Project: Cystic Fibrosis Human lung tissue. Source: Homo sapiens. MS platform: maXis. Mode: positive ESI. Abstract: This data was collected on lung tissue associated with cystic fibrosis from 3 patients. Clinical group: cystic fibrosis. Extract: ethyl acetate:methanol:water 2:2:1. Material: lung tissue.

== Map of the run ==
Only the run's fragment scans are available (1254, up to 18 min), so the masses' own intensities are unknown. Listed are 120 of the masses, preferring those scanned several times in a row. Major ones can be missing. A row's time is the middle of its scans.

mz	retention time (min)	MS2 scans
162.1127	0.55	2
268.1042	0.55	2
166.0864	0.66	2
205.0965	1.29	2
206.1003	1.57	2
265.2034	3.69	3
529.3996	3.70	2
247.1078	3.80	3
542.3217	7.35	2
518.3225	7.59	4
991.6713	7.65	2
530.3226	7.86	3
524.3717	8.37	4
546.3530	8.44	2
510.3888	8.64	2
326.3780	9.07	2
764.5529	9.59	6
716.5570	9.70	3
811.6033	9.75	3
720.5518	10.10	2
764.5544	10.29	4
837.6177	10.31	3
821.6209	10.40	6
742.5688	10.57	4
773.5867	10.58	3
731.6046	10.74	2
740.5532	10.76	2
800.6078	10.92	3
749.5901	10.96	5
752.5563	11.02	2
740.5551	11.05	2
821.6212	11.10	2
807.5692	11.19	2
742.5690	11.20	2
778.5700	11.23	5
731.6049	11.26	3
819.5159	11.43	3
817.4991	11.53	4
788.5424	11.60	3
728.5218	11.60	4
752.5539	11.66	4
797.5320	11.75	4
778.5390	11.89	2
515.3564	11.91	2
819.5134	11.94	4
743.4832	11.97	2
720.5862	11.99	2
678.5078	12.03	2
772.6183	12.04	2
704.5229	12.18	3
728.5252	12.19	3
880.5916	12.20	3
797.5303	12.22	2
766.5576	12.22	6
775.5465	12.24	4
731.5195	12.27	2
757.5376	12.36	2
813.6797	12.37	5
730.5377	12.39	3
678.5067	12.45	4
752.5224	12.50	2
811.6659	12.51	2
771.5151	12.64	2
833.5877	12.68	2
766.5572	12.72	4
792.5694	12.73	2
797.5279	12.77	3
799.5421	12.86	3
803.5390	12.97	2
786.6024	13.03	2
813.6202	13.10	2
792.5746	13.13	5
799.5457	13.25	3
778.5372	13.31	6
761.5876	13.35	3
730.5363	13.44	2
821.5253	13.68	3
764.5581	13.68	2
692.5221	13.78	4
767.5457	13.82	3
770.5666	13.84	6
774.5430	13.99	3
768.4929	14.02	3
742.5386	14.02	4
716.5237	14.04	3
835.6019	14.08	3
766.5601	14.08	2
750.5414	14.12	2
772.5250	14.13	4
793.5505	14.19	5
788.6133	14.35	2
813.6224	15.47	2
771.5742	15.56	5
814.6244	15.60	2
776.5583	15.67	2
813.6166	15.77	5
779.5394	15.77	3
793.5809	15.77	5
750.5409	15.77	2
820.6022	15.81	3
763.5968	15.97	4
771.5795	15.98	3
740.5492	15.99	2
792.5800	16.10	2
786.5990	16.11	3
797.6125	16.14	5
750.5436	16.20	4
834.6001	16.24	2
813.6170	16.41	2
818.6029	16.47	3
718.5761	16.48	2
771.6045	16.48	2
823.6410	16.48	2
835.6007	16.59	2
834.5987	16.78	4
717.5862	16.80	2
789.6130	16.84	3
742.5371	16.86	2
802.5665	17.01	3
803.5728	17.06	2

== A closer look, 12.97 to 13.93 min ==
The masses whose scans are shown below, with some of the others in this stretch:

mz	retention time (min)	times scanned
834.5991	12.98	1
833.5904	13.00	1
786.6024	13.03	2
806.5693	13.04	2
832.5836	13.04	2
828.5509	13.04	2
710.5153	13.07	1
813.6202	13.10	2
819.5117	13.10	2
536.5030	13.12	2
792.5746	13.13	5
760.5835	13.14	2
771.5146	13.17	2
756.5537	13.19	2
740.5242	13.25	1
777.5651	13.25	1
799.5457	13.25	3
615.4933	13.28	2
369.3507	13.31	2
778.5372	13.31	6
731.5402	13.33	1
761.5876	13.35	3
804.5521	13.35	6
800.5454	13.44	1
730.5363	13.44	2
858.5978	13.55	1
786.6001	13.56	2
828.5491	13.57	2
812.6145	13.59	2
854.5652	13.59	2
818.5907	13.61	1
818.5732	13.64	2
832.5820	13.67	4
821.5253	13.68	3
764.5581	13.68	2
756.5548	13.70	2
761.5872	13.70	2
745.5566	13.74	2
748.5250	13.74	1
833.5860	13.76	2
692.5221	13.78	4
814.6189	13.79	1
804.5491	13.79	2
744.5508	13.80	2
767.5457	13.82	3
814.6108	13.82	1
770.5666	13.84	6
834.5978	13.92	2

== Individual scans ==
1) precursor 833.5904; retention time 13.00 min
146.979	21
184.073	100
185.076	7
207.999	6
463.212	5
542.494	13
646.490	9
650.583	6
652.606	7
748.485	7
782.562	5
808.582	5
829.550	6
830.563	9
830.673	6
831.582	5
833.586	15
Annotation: Probably PC 40:7, C48H82NO8P, as [M+H]+. The selected precursor is its M+1 isotope peak. Confidence 0.82.

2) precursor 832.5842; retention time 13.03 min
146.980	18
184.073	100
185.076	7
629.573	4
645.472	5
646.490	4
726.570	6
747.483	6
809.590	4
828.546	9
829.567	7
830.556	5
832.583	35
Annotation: Ion C48H83NO8P+, likely [M+H]+ of C48H82NO8P; structure open. Confidence 0.94. Class: Glycerophospholipids.
Peaks: m/z 832.583 C48H83NO8P+ (precursor) | m/z 646.490 C39H69NO4P+

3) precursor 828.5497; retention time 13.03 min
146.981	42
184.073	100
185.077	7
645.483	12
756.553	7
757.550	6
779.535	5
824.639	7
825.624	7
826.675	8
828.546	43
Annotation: Composition C46H80NNaO8P+; not identified further. Confidence 0.94. Class: Glycerophospholipids. Another ion of the same compound would help confirm this.

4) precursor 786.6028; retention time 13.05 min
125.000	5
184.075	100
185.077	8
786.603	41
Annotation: PC 36:2, C44H84NO8P, [M+H]+; phosphatidylcholine by its class-specific fragments.

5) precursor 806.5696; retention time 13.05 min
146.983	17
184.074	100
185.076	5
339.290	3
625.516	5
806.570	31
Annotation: Ion C46H81NO8P+, likely [M+H]+ of C46H80NO8P; structure open. Confidence 0.90. Class: Glycerophospholipids.

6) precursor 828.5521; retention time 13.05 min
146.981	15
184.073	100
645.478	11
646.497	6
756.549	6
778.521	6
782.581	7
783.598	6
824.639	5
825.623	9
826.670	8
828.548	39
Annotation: Probably PC 40:9, C48H78NO8P, as [M+H]+. This scan alone may not settle the call. Confidence 0.74.

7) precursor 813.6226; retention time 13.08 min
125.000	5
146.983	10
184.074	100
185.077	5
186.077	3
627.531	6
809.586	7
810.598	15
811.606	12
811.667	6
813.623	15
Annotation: Probably PC 38:3, C46H86NO8P, as [M+H]+. The selected precursor is its M+1 isotope peak. Confidence 0.85.

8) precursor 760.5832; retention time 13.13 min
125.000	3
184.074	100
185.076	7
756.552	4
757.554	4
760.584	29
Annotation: Lipid: PC 34:1 (C42H82NO8P, [M+H]+).

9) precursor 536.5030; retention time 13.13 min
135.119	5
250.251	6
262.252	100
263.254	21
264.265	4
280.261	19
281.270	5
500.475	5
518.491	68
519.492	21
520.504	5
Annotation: Ion C34H66NO3+, likely [M+H]+ of C34H65NO3; structure open. Confidence 1.00. Class: Sphingolipids.
Peaks: m/z 518.491 C34H64NO2+ loss of H2O | m/z 280.261 C18H34NO+ | m/z 262.252 C18H32N+ | m/z 250.251 C17H32N+

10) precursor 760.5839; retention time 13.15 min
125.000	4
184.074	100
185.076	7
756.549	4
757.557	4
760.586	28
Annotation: Fragments are those of a phosphatidylcholine. Mass fits PC 34:1, C42H82NO8P, as [M+H]+. Sum composition; the individual chains are not resolved.

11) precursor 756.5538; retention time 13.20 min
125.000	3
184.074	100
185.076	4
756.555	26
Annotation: Ion C42H79NO8P+, likely [M+H]+ of C42H78NO8P; structure open. Confidence 0.98. Class: Glycerophospholipids.

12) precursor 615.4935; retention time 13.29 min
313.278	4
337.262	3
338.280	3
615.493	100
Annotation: Composition C37H68NaO5+; not identified further. Another ion of the same compound would help confirm this.

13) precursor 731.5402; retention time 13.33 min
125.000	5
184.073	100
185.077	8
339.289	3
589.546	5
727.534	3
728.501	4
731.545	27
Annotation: Best ion formula, uncertain: C39H76N2O8P+.

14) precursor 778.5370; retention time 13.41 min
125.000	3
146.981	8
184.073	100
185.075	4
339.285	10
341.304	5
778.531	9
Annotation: Ion C44H77NO8P+, likely [M+H]+ of C44H76NO8P; structure open. This scan alone may not settle the call. Confidence 0.89.
Peaks: m/z 778.531 C44H77NO8P+ (precursor) | m/z 341.304 C21H41O3+

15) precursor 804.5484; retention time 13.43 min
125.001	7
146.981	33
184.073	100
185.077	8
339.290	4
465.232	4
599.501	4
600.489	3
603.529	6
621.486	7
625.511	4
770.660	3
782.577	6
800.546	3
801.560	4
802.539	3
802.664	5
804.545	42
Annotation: Probably PC 38:7, C46H78NO8P, as [M+H]+. Confidence 0.89.

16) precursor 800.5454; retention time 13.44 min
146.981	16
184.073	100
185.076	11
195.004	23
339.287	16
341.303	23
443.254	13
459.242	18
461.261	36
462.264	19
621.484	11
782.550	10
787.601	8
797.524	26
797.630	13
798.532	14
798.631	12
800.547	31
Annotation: Best ion formula, uncertain: C43H79NO10P+. Confidence 0.60.
Peaks: m/z 800.547 C43H79NO10P+ (precursor) | m/z 462.264 C22H41NO7P+ | m/z 443.254 C23H40O6P+ | m/z 341.303 C21H41O3+ | m/z 339.287 C21H39O3+ | m/z 195.004 C5H8O6P+

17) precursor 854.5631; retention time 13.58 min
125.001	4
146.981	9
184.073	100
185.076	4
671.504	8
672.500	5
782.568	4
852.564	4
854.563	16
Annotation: Composition C48H82NNaO8P+; not identified further. Confidence 0.93. Class: Glycerophospholipids. This scan alone may not settle the call.

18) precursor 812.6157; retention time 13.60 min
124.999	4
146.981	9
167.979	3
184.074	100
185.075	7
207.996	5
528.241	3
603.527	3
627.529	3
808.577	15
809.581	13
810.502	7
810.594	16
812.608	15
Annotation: Probably PC 38:3, C46H86NO8P, as [M+H]+. Confidence 0.76.

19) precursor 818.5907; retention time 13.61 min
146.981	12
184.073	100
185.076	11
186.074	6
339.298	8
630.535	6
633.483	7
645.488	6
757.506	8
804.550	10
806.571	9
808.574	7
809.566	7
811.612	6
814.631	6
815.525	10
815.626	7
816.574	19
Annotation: Probably PC 36:2;O2, C44H84NO10P, as [M+H]+. Confidence 0.76.
Peaks: m/z 633.483 C35H70O7P+ | m/z 186.074 C8H12NO4+

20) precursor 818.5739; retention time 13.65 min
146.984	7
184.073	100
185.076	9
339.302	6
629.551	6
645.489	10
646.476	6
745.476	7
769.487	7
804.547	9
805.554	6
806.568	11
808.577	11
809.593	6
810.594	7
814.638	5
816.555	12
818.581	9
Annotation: Best ion formula, uncertain: C47H81NO8P+.
Peaks: m/z 804.547 C46H79NO8P+ loss of CH2 | m/z 745.476 C43H70O8P+ loss of C4H11N | m/z 646.476 C35H69NO7P+ | m/z 645.489 C36H70O7P+ | m/z 629.551 C41H73O4+ | m/z 339.302 C25H39+

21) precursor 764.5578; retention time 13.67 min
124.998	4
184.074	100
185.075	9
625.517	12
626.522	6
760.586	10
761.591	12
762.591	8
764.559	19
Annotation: ether phosphatidylcholine; PC O-36:6; C44H78NO7P; [M+H]+. Only the total of carbons and double bonds is known.
Peaks: m/z 764.559 C44H79NO7P+ (precursor) | m/z 626.522 C37H73NO4P+

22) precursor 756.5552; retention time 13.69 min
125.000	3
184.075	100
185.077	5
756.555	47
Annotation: Ion C42H79NO8P+, likely [M+H]+ of C42H78NO8P; structure open. Confidence 0.98. Class: Glycerophospholipids.

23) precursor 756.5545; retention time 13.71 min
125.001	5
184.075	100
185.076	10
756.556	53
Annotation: Ion C42H79NO8P+, likely [M+H]+ of C42H78NO8P; structure open. Confidence 0.98.

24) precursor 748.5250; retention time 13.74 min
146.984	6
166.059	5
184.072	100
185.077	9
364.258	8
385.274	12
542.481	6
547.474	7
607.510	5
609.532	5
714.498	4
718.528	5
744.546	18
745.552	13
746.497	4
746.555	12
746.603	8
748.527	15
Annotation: Best ion formula, uncertain: C43H75NO7P+. Confidence 0.73.
Peaks: m/z 748.527 C43H75NO7P+ (precursor) | m/z 607.510 C41H67O3+ | m/z 547.474 C35H63O4+ | m/z 364.258 C18H39NO4P+

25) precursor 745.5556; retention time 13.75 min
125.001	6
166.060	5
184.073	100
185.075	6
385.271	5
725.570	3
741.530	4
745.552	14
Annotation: Not annotated.

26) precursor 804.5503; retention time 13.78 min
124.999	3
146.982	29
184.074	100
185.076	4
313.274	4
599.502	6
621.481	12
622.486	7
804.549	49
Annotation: Composition C44H80NNaO8P+; not identified further. Confidence 0.98. Class: Glycerophospholipids.
Peaks: m/z 804.549 C44H80NNaO8P+ (precursor) | m/z 313.274 C19H37O3+

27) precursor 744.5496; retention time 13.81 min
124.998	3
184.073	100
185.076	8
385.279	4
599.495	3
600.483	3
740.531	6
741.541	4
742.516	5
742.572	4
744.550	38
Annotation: Ion C41H79NO8P+, likely [M+H]+ of C41H78NO8P; structure open. Confidence 0.96. Class: Glycerophospholipids.

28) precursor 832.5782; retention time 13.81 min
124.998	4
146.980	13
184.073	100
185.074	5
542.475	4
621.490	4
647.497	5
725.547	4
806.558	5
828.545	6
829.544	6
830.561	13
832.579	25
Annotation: Ion C48H83NO8P+, likely [M+H]+ of C48H82NO8P; structure open. Confidence 0.94. Class: Glycerophospholipids.

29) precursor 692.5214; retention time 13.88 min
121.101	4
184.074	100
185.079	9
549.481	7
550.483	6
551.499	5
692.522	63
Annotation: [M+H]+ of PC 29:0, C37H74NO8P (rule-based lipid annotation).
Peaks: m/z 692.522 C37H75NO8P+ (precursor) | m/z 551.499 C35H67O4+ | m/z 550.483 C34H64NO4+

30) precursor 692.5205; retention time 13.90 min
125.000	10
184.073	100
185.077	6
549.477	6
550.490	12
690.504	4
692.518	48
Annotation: Level 3: PC 29:0 | C37H74NO8P | [M+H]+.
Peaks: m/z 692.518 C37H75NO8P+ (precursor) | m/z 550.490 C31H69NO4P+

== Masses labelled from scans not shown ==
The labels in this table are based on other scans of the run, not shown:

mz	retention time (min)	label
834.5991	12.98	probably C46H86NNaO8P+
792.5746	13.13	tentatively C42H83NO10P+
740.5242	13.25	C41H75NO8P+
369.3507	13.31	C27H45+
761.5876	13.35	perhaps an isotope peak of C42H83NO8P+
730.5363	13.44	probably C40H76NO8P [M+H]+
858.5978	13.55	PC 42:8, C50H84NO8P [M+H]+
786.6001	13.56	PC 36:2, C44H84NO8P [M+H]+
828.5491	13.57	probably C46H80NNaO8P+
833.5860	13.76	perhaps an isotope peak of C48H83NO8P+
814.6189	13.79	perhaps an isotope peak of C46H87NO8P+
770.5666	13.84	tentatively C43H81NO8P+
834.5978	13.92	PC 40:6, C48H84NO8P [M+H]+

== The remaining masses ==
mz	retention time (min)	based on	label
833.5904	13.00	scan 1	perhaps an isotope peak of C48H83NO8P+
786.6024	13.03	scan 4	PC 36:2, C44H84NO8P [M+H]+
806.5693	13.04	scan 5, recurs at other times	probably C46H80NO8P [M+H]+ (perhaps background, or a peak's tail)
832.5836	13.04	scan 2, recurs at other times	probably C48H82NO8P [M+H]+ (perhaps background, or a peak's tail)
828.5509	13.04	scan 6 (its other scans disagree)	likely PC 40:9, C48H78NO8P [M+H]+
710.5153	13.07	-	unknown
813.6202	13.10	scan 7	perhaps an isotope peak of C46H87NO8P+
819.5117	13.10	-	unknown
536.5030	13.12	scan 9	probably C34H65NO3 [M+H]+
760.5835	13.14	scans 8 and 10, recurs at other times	PC 34:1, C42H82NO8P [M+H]+ (perhaps background, or a peak's tail)
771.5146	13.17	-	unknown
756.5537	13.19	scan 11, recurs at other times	probably C42H78NO8P [M+H]+ (perhaps background, or a peak's tail)
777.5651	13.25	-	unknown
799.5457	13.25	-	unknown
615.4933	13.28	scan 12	probably C37H68NaO5+
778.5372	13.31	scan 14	probably C44H76NO8P [M+H]+
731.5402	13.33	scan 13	tentatively C39H76N2O8P+
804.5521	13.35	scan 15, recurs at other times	likely PC 38:7, C46H78NO8P [M+H]+ (perhaps background, or a peak's tail)
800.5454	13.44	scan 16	tentatively C43H79NO10P+
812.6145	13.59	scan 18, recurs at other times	likely PC 38:3, C46H86NO8P [M+H]+ (perhaps background, or a peak's tail)
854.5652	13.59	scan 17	probably C48H82NNaO8P+
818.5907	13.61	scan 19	likely PC 36:2;O2, C44H84NO10P [M+H]+
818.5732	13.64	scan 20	tentatively C47H81NO8P+
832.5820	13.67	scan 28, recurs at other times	probably C48H82NO8P [M+H]+ (perhaps background, or a peak's tail)
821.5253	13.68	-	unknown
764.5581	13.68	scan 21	PC O-36:6, C44H78NO7P [M+H]+
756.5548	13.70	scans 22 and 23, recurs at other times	probably C42H78NO8P [M+H]+ (perhaps background, or a peak's tail)
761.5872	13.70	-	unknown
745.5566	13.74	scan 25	unknown
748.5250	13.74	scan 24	tentatively C43H75NO7P+
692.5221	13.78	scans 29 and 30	PC 29:0, C37H74NO8P [M+H]+
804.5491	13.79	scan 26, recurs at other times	C44H80NNaO8P+ (perhaps background, or a peak's tail)
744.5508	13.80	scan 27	probably C41H78NO8P [M+H]+
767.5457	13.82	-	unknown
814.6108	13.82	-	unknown